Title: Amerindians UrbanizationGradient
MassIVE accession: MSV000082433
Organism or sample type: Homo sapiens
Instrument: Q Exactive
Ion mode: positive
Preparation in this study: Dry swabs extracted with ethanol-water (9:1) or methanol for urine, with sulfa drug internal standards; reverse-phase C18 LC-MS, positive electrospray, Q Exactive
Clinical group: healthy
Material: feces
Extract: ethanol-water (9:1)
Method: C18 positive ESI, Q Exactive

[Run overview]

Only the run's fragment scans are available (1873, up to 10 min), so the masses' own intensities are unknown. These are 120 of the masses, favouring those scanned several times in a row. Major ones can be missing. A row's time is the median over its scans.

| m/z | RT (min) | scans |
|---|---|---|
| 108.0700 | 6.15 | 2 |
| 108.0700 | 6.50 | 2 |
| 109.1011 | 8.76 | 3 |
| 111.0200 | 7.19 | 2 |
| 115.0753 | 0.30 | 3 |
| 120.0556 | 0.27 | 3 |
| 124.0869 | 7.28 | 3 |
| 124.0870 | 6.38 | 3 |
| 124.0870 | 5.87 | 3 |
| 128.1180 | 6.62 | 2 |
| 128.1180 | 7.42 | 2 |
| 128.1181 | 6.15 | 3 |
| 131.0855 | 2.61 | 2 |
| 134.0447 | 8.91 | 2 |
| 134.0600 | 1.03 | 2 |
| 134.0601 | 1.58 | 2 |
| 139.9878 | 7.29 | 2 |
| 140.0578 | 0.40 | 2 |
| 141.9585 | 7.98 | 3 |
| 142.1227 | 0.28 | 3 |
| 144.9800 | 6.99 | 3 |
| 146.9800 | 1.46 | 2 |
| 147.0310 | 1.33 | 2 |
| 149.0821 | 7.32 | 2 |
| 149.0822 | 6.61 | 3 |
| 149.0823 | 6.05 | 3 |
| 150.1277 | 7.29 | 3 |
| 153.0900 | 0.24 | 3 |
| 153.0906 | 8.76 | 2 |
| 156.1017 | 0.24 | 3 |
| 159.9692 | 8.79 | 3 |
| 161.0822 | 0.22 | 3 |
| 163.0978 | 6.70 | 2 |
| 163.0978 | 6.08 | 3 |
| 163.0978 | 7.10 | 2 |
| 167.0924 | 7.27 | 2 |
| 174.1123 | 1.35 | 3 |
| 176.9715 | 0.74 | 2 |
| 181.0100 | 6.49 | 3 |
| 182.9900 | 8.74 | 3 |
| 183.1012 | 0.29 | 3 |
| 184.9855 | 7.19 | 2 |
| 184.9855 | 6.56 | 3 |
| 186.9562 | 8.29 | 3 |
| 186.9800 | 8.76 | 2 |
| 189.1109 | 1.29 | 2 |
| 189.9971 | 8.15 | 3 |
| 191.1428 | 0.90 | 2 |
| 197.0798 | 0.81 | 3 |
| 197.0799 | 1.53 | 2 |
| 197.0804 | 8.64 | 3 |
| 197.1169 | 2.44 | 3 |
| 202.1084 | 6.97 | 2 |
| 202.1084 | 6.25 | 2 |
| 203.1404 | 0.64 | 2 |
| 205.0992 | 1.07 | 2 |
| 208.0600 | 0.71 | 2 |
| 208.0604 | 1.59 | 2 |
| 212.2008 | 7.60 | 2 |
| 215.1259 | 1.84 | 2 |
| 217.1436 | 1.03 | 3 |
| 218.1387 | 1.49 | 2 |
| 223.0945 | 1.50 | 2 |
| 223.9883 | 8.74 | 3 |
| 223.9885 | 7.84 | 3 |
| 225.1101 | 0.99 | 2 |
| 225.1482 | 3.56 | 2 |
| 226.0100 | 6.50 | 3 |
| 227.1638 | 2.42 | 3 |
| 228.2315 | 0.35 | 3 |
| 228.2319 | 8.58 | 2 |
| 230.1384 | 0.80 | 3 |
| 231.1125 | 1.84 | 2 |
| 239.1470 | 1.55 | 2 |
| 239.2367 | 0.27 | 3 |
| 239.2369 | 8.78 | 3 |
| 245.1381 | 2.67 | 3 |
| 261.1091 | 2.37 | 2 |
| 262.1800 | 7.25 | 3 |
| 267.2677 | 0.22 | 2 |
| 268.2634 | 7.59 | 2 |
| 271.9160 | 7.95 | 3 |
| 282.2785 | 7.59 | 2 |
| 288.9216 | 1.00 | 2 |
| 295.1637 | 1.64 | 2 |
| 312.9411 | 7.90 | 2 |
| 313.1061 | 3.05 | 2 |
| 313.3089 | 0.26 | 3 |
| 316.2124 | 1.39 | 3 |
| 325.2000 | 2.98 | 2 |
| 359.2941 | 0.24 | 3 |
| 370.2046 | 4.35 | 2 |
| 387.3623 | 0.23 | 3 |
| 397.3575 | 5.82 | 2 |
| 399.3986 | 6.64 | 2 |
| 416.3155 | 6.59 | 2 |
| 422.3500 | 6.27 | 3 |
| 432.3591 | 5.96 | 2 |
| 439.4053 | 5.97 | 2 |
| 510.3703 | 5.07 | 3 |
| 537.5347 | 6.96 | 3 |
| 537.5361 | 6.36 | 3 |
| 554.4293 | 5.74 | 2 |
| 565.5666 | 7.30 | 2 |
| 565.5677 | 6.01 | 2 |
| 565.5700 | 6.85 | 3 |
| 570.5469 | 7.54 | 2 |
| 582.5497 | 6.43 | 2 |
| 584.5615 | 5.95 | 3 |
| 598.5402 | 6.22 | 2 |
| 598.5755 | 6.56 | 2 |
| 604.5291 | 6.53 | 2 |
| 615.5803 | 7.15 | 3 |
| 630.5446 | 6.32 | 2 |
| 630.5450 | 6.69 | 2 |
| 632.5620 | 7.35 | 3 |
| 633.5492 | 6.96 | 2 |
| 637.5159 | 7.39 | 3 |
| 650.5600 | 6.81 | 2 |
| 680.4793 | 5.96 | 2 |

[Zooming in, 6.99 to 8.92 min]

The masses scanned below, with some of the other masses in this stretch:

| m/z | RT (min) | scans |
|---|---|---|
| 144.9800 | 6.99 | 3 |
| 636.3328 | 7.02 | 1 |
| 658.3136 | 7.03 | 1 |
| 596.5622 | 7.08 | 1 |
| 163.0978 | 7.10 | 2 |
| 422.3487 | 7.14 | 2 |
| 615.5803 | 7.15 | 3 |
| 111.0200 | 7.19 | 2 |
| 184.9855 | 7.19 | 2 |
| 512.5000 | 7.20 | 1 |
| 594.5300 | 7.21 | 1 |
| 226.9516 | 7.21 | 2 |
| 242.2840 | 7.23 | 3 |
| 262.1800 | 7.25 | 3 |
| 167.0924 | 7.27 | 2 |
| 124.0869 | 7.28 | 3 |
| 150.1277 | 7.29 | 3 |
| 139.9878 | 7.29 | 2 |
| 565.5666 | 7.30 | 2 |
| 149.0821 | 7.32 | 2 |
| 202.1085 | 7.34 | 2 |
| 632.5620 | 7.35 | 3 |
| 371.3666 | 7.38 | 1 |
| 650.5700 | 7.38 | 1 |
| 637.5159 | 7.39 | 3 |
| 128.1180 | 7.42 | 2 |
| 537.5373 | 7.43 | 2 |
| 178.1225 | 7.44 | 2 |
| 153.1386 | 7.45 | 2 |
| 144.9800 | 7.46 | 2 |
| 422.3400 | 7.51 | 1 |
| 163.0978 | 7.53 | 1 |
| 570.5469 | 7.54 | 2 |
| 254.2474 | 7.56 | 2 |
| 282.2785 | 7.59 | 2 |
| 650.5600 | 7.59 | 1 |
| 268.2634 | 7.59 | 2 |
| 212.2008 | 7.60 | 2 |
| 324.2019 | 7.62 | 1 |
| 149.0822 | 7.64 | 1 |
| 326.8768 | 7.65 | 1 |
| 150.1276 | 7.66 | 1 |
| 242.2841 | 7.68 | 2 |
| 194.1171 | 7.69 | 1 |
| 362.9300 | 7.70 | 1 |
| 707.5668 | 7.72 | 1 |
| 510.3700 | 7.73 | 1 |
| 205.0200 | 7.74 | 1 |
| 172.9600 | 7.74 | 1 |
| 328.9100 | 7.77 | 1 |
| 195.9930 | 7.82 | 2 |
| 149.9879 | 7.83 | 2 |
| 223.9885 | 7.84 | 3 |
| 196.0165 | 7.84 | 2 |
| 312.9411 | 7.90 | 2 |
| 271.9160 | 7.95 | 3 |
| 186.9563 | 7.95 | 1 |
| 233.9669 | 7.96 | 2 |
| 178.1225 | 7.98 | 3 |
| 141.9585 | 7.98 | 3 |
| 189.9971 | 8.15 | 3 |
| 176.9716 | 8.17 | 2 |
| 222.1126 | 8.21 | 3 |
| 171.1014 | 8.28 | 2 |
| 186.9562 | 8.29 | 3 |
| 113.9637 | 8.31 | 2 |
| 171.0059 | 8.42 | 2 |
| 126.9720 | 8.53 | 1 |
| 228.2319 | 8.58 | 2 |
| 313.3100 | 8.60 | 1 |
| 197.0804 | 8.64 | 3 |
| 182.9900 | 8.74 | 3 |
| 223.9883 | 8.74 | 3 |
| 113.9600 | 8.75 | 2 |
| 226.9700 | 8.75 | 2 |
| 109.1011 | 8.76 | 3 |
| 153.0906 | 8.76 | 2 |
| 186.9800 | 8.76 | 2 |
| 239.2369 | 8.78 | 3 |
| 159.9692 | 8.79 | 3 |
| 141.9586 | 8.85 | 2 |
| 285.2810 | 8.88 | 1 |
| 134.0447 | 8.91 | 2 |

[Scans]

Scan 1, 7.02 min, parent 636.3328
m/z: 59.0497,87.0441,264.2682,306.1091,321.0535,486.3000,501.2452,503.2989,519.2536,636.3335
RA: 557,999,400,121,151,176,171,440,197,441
Fragments with one fitting formula: 87.0441 C4H7O2+, 59.0497 C3H7O+.

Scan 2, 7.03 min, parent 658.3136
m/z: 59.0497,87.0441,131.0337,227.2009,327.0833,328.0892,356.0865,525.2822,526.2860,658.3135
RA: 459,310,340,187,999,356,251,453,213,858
Fragments with one fitting formula: 87.0441 C4H7O2+, 59.0497 C3H7O+.

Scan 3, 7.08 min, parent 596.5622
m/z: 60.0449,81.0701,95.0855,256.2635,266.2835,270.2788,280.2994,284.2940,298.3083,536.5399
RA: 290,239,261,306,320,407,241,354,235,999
C37H74NO4+; most likely C37H73NO4 as [M+H]+. No structure assigned.
Peak assignments:
536.5399 C35H70NO2+ (loss of C2H4O2)
284.2940 C18H38NO+
280.2994 C19H38N+
270.2788 C17H36NO+
266.2835 C18H36N+
256.2635 C16H34NO+
95.0855 C7H11+
81.0701 C6H9+
60.0449 C2H6NO+

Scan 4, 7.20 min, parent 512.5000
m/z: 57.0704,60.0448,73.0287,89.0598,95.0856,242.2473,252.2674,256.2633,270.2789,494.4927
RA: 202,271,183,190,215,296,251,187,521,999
C32H66NO3+; most likely C32H65NO3 as [M+H]+. No structure assigned. Likely class: Sphingolipids.
Peak assignments:
494.4927 C32H64NO2+ (loss of H2O)
270.2789 C17H36NO+
256.2633 C16H34NO+
252.2674 C17H34N+
242.2473 C15H32NO+
95.0856 C7H11+
73.0287 C3H5O2+
60.0448 C2H6NO+
57.0704 C4H9+

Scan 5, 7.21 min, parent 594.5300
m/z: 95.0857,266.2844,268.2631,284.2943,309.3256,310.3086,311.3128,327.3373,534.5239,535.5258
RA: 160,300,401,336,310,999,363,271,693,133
Fragments with one fitting formula: 95.0857 C7H11+.

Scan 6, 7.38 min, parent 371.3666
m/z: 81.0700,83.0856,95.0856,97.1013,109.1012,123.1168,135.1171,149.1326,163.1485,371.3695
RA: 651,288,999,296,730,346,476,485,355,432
Ion formula C27H47+; adduct and structure open. Likely class: Steroids and steroid derivatives.
Peak assignments:
371.3695 precursor
163.1485 C12H19+
149.1326 C11H17+
135.1171 C10H15+
123.1168 C9H15+
109.1012 C8H13+
97.1013 C7H13+
95.0856 C7H11+
83.0856 C6H11+
81.0700 C6H9+

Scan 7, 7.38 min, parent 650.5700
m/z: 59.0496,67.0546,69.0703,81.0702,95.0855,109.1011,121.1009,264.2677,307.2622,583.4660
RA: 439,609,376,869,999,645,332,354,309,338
Best ion formula, uncertain: C40H76NO5+. Another ion of the same compound would help confirm this.
Peak assignments:
307.2622 C20H35O2+
264.2677 C18H34N+
121.1009 C9H13+
109.1011 C8H13+
95.0855 C7H11+
81.0702 C6H9+
69.0703 C5H9+
67.0546 C5H7+
59.0496 C3H7O+

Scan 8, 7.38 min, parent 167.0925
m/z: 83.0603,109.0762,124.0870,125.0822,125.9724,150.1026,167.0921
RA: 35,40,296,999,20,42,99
Ion formula C7H11N4O+; adduct and structure open. Likely class: Organonitrogen compounds.
Peak assignments:
167.0921 precursor
125.0822 C5H9N4+ (loss of C2H2O)
124.0870 C6H10N3+ (loss of HNCO)
109.0762 C6H9N2+ (loss of CH2N2O)

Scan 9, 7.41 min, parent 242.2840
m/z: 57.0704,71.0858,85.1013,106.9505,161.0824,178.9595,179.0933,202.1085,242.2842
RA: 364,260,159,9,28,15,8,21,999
Ion formula C16H36N+; adduct and structure open. Likely class: Organonitrogen compounds.
Peak assignments:
242.2842 precursor
85.1013 C6H13+ (loss of C10H23N)
71.0858 C5H11+ (loss of C11H25N)
57.0704 C4H9+ (loss of C12H27N)

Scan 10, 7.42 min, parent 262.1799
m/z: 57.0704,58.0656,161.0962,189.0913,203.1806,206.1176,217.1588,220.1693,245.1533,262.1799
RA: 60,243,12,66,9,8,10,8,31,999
Ion formula C16H24NO2+; adduct and structure open.
Peak assignments:
262.1799 precursor
245.1533 C16H21O2+ (loss of NH3)
217.1588 C15H21O+ (loss of CH3NO)
189.0913 C12H13O2+ (loss of C4H11N)
161.0962 C11H13O+ (loss of C5H11NO)
58.0656 C3H8N+
57.0704 C4H9+

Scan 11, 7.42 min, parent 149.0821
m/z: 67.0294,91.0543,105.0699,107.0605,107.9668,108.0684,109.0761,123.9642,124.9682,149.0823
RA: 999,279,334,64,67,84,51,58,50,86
Ion formula C7H9N4+; adduct and structure open.
Possible structures for C7H8N4 [M+H]+ (probability):
(2,6-dimethylpyrimidin-4-yl)cyanamide, Cc1cc(NC#N)nc(C)n1 (0.44)
(4,6-Dimethylpyrimidin-2-yl)cyanamide, Cc1cc(C)nc(NC#N)n1 (0.12)
5,7-dimethyl-[1,2,4]triazolo[1,5-a]pyrimidine, Cc1cc(C)n2ncnc2n1 (0.09)
not listed (0.35)
Peak assignments:
149.0823 precursor
109.0761 C6H9N2+ (loss of CN2)
107.0605 C6H7N2+ (loss of CH2N2)
67.0294 C3H3N2+ (loss of C4H6N2)

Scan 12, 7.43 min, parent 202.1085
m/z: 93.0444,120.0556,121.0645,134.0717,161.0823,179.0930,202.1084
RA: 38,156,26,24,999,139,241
Ion formula C10H12N5+; adduct and structure open.
Peak assignments:
202.1084 precursor
161.0823 C8H9N4+ (loss of C2H3N)
120.0556 C6H6N3+ (loss of C4H6N2)

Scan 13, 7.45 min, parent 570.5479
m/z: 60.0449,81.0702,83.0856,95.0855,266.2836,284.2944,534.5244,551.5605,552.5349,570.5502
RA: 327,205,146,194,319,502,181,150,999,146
C35H72NO4+; most likely C35H71NO4 as [M+H]+. No structure assigned. Likely class: Sphingolipids.
Peak assignments:
570.5502 precursor
552.5349 C35H70NO3+ (loss of H2O)
534.5244 C35H68NO2+ (loss of 2 H2O)
284.2944 C18H38NO+
266.2836 C18H36N+
95.0855 C7H11+
83.0856 C6H11+
81.0702 C6H9+
60.0449 C2H6NO+

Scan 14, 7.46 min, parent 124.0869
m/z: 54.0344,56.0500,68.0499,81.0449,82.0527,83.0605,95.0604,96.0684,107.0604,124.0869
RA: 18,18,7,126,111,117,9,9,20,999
Ion formula C6H10N3+; adduct and structure open.
Peak assignments:
124.0869 precursor
107.0604 C6H7N2+ (loss of NH3)
95.0604 C5H7N2+ (loss of CH3N)
83.0605 C4H7N2+ (loss of C2H3N)
81.0449 C4H5N2+ (loss of C2H5N)
68.0499 C4H6N+ (loss of C2H4N2)
56.0500 C3H6N+ (loss of C3H4N2)
54.0344 C3H4N+ (loss of C3H6N2)

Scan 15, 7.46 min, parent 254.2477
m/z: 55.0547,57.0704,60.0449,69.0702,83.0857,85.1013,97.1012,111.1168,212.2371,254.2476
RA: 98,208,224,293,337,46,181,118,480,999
Ion formula C16H32NO+; adduct and structure open.
Peak assignments:
254.2476 precursor
212.2371 C14H30N+ (loss of C2H2O)
111.1168 C8H15+ (loss of C8H17NO)
97.1012 C7H13+ (loss of C9H19NO)
85.1013 C6H13+ (loss of C10H19NO)
83.0857 C6H11+ (loss of C10H21NO)
69.0702 C5H9+ (loss of C11H23NO)
60.0449 C2H6NO+ (loss of C14H26)
57.0704 C4H9+ (loss of C12H23NO)
55.0547 C4H7+ (loss of C12H25NO)

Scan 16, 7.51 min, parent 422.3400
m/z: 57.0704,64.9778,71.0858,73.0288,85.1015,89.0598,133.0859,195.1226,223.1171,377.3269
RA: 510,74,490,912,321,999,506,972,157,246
Fragments with one fitting formula: 89.0598 C4H9O2+, 85.1015 C6H13+, 73.0288 C3H5O2+, 71.0858 C5H11+, 57.0704 C4H9+.

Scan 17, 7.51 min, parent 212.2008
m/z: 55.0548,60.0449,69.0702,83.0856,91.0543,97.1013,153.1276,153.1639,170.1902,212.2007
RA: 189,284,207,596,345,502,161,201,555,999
Ion formula C13H26NO+; adduct and structure open.
Peak assignments:
212.2007 precursor
170.1902 C11H24N+ (loss of C2H2O)
153.1639 C11H21+ (loss of C2H5NO)
153.1276 C10H17O+ (loss of C3H9N)
97.1013 C7H13+ (loss of C6H13NO)
91.0543 C7H7+
83.0856 C6H11+ (loss of C7H15NO)
69.0702 C5H9+ (loss of C8H17NO)
60.0449 C2H6NO+ (loss of C11H20)
55.0548 C4H7+ (loss of C9H19NO)

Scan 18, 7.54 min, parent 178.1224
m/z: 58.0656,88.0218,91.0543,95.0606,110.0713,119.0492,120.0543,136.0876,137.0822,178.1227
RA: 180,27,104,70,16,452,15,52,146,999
Ion formula C11H16NO+; adduct and structure open.
Possible structures for C11H16NO [M]+ (probability):
trimethyl(phenacyl)azanium, C[N+](C)(C)CC(=O)c1ccccc1 (0.45)
(4-formylphenyl)methyl-trimethylazanium, C[N+](C)(C)Cc1ccc(C=O)cc1 (0.07)
trimethyl-(2-oxo-1-phenylethyl)azanium, C[N+](C)(C)C(C=O)c1ccccc1 (0.04)
not listed (0.44)
Peak assignments:
178.1227 precursor
136.0876 C9H12O+•
119.0492 C8H7O+ (loss of C3H9N)
91.0543 C7H7+ (loss of C4H9NO)
58.0656 C3H8N+ (loss of C8H8O)

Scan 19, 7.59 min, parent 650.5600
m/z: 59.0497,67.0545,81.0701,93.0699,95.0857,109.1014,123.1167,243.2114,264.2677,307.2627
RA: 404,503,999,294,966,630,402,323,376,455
Fragments with one fitting formula: 123.1167 C9H15+, 109.1014 C8H13+, 95.0857 C7H11+, 93.0699 C7H9+, 81.0701 C6H9+, 67.0545 C5H7+, 59.0497 C3H7O+. Ranked ion formulas (unconfirmed): C42H72N3O2+ 0.09.

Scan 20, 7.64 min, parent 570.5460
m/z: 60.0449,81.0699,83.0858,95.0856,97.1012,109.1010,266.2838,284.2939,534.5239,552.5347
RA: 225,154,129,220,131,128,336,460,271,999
C35H72NO4+; most likely C35H71NO4 as [M+H]+. No structure assigned.
Peak assignments:
552.5347 C35H70NO3+ (loss of H2O)
534.5239 C35H68NO2+ (loss of 2 H2O)
284.2939 C18H38NO+
266.2838 C18H36N+
109.1010 C8H13+
97.1012 C7H13+
95.0856 C7H11+
83.0858 C6H11+
81.0699 C6H9+
60.0449 C2H6NO+

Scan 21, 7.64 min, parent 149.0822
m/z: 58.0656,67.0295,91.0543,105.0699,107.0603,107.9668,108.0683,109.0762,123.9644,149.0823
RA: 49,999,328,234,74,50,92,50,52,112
Ion formula C7H9N4+; adduct and structure open.
Peak assignments:
149.0823 precursor
109.0762 C6H9N2+ (loss of CN2)
107.0603 C6H7N2+ (loss of CH2N2)
67.0295 C3H3N2+ (loss of C4H6N2)

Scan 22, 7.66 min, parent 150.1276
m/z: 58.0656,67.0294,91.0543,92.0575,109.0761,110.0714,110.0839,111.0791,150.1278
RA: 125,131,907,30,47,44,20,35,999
Ion formula C10H16N+; adduct and structure open. Likely class: Benzene and substituted derivatives.
Peak assignments:
150.1278 precursor
91.0543 C7H7+ (loss of C3H9N)
58.0656 C3H8N+ (loss of C7H8)

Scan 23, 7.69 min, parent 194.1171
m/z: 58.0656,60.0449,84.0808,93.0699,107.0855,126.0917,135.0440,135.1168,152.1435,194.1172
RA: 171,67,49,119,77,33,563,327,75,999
Ion formula C11H16NO2+; adduct and structure open.
Possible structures for C11H16NO2 [M]+ (probability):
(4-carboxyphenyl)methyl-trimethylazanium, C[N+](C)(C)Cc1ccc(C(=O)O)cc1 (0.38)
not listed (0.62)
Peak assignments:
194.1172 precursor
135.1168 C10H15+ (loss of CHNO2)
135.0440 C8H7O2+ (loss of C3H9N)
126.0917 C7H12NO+ (loss of C4H4O)
107.0855 C8H11+ (loss of C3H5NO2)
93.0699 C7H9+ (loss of C4H7NO2)
84.0808 C5H10N+ (loss of C6H6O2)
60.0449 C2H6NO+ (loss of C9H10O)
58.0656 C3H8N+ (loss of C8H8O2)

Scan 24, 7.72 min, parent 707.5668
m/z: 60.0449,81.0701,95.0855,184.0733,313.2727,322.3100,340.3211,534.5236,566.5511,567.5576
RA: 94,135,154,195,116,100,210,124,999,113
Ion formula C38H80N2O7P+; adduct and structure open. Likely class: Organic phosphoric acids and derivatives.
Peak assignments:
566.5511 C36H72NO3+ (loss of C2H8NO4P)
534.5236 C35H68NO2+
340.3211 C21H42NO2+
322.3100 C21H40NO+
313.2727 C19H37O3+
184.0733 C5H15NO4P+
95.0855 C7H11+
81.0701 C6H9+
60.0449 C2H6NO+

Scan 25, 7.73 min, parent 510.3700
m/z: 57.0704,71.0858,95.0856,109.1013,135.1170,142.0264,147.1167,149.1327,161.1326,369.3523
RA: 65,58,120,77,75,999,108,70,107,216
C29H52NO4P, [M+H]+, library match (level 2). SMILES C12(C)CCC3C(CC=C4CC(OP(=O)(O)OCCN)CCC43C)C1CCC2C(C)CCCC(C)C.
Peak assignments:
369.3523 C27H45+ (loss of C2H8NO4P)
161.1326 C12H17+
149.1327 C11H17+
147.1167 C11H15+
142.0264 C2H9NO4P+
135.1170 C10H15+
109.1013 C8H13+
95.0856 C7H11+
71.0858 C5H11+

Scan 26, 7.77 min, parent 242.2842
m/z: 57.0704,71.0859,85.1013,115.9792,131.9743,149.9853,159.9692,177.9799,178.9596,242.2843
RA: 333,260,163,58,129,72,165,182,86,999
Ion formula C16H36N+; adduct and structure open. Likely class: Organonitrogen compounds.
Peak assignments:
242.2843 precursor
85.1013 C6H13+ (loss of C10H23N)
71.0859 C5H11+ (loss of C11H25N)
57.0704 C4H9+ (loss of C12H27N)

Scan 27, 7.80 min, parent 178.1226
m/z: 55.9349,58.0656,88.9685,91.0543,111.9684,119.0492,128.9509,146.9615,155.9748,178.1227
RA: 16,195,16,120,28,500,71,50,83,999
Ion formula C11H16NO+; adduct and structure open.
Possible structures for C11H16NO [M]+ (probability):
(2-formylphenyl)methyl-trimethylazanium, C[N+](C)(C)Cc1ccccc1C=O (0.28)
trimethyl(phenacyl)azanium, C[N+](C)(C)CC(=O)c1ccccc1 (0.17)
(3-formylphenyl)methyl-trimethylazanium, C[N+](C)(C)Cc1cccc(C=O)c1 (0.11)
(4-formylphenyl)methyl-trimethylazanium, C[N+](C)(C)Cc1ccc(C=O)cc1 (0.07)
not listed (0.37)
Peak assignments:
178.1227 precursor
119.0492 C8H7O+ (loss of C3H9N)
91.0543 C7H7+ (loss of C4H9NO)
58.0656 C3H8N+ (loss of C8H8O)

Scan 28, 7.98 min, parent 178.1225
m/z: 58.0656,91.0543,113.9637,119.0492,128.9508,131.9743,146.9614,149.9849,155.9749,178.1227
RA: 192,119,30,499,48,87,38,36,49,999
Ion formula C11H16NO+; adduct and structure open. May be an in-source fragment.
Peak assignments:
178.1227 precursor
119.0492 C8H7O+ (loss of C3H9N)
91.0543 C7H7+ (loss of C4H9NO)
58.0656 C3H8N+ (loss of C8H8O)

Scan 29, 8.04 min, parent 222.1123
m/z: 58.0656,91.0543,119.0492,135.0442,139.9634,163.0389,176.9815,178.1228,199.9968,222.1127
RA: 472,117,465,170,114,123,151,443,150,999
Ion formula C12H16NO3+; adduct and structure open.
Possible structures for C12H16NO3 [M]+ (probability):
C[N+](C)(C)CC(=O)c1ccc(C(=O)O)cc1 (in silico) (0.10)
C[N+](C)(C)C(C(=O)O)C(=O)c1ccccc1 (in silico) (0.10)
not listed (0.80)
Peak assignments:
222.1127 precursor
178.1228 C11H16NO+ (loss of CO2)
163.0389 C9H7O3+ (loss of C3H9N)
135.0442 C8H7O2+ (loss of C4H9NO)
119.0492 C8H7O+ (loss of C4H9NO2)
91.0543 C7H7+ (loss of C5H9NO3)
58.0656 C3H8N+ (loss of C9H8O3)

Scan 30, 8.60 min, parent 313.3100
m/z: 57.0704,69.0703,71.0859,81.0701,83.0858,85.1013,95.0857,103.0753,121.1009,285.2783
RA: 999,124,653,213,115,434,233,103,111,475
C20H41O2+; most likely C20H40O2 as [M+H]+. No structure assigned. Likely class: Fatty Acyls.
Peak assignments:
285.2783 C18H37O2+ (loss of C2H4)
121.1009 C9H13+
103.0753 C5H11O2+
95.0857 C7H11+
85.1013 C6H13+
83.0858 C6H11+
81.0701 C6H9+
71.0859 C5H11+
69.0703 C5H9+
57.0704 C4H9+

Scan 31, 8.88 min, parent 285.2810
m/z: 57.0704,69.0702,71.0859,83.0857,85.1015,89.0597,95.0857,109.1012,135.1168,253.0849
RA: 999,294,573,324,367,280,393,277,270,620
Likely stearic acid, CCCCCCCCCCCCCCCCCC(=O)O or a close isomer (C18H36O2, [M+H]+).
Possible structures for C18H36O2 [M+H]+ (probability):
stearic acid, CCCCCCCCCCCCCCCCCC(=O)O (0.25)
ethyl hexadecanoate, CCCCCCCCCCCCCCCC(=O)OCC (0.06)
not listed (0.69)
Peak assignments:
135.1168 C10H15+
109.1012 C8H13+
95.0857 C7H11+
85.1015 C6H13+
83.0857 C6H11+
71.0859 C5H11+
69.0702 C5H9+
57.0704 C4H9+

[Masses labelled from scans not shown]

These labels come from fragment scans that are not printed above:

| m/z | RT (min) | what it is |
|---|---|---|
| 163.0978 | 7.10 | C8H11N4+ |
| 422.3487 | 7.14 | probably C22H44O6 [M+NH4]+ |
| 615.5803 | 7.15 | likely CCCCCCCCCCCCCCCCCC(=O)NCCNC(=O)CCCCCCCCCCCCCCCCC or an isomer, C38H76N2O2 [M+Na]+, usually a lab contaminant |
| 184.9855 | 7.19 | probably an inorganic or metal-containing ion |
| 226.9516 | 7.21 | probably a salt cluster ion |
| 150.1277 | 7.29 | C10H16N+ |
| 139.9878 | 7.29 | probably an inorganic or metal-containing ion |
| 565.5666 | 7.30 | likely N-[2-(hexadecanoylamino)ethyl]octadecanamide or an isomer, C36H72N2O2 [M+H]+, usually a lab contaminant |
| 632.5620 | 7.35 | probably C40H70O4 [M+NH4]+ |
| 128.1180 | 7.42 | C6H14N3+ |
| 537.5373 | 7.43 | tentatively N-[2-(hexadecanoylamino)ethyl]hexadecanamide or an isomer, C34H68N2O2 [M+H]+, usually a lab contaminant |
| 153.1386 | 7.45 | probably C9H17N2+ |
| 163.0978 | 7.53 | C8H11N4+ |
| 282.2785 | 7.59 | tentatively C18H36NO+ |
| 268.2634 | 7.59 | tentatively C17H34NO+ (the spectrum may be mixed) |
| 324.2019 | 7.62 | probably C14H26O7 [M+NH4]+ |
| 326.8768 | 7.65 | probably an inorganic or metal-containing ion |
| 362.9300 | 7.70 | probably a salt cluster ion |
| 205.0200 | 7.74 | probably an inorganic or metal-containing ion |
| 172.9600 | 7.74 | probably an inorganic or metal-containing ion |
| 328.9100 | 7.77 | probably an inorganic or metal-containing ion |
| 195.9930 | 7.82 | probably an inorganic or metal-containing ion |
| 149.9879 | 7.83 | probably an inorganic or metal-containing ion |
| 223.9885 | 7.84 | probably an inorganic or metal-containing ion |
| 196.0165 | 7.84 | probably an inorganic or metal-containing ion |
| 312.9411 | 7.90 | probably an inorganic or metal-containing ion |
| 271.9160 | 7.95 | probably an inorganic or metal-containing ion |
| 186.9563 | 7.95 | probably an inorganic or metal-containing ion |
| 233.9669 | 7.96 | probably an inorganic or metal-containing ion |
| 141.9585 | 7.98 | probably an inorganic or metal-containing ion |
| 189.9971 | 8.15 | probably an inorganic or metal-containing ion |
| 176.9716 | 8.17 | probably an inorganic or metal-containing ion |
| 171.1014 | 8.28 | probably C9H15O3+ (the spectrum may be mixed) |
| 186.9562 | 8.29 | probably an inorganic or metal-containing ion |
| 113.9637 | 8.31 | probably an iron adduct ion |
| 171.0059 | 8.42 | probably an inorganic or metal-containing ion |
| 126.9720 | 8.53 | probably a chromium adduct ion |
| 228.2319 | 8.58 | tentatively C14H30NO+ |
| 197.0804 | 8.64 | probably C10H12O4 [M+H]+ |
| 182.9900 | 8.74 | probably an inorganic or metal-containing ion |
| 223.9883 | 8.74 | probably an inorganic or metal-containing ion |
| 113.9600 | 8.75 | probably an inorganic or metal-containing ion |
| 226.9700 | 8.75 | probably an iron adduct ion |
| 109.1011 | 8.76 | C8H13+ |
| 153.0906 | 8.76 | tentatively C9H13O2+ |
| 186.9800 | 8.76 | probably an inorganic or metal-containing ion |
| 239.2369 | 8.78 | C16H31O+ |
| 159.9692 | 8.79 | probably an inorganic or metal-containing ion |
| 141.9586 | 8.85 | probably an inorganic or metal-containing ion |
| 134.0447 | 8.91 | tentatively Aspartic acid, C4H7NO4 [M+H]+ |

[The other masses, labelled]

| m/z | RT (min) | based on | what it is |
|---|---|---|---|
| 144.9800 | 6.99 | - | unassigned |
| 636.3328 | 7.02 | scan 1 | unassigned |
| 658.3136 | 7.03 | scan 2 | unassigned |
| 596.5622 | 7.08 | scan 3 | probably C37H73NO4 [M+H]+ |
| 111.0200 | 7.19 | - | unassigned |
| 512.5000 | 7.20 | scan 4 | probably C32H65NO3 [M+H]+ |
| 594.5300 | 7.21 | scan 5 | unassigned |
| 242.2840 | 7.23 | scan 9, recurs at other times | C16H36N+ (perhaps background, or a peak's tail) |
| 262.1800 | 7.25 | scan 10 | C16H24NO2+ |
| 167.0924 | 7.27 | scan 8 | C7H11N4O+ |
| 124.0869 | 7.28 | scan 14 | C6H10N3+ |
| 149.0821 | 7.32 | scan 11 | C7H9N4+ |
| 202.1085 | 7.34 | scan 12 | C10H12N5+ |
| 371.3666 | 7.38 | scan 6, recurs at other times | C27H47+ (perhaps background, or a peak's tail) |
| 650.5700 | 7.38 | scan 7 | tentatively C40H76NO5+ |
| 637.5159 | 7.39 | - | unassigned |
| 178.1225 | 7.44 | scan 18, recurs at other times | C11H16NO+ (perhaps background, or a peak's tail) |
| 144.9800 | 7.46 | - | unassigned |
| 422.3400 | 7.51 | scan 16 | unassigned |
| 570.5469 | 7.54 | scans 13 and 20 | probably C35H71NO4 [M+H]+ |
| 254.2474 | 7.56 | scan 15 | C16H32NO+ |
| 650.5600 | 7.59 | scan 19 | unassigned |
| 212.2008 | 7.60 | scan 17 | C13H26NO+ |
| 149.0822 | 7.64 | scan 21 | C7H9N4+ |
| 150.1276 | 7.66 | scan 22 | C10H16N+ |
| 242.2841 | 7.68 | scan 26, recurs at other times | C16H36N+ (perhaps background, or a peak's tail) |
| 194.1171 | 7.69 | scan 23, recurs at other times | C11H16NO2+ (perhaps background, or a peak's tail) |
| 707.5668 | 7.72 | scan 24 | C38H80N2O7P+ |
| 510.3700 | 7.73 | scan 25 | putatively CC(C)CCCC(C)C1CCC2C3CC=C4CC(OP(=O)(O)OCCN)CCC4(C)C3CCC12C, C29H52NO4P [M+H]+ |
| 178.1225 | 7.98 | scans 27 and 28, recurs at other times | C11H16NO+ (perhaps background, or a peak's tail) |
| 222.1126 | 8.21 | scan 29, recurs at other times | C12H16NO3+ (perhaps background, or a peak's tail) |
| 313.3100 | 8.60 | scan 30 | probably C20H40O2 [M+H]+ |
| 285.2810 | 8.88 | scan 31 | likely stearic acid or an isomer, C18H36O2 [M+H]+ |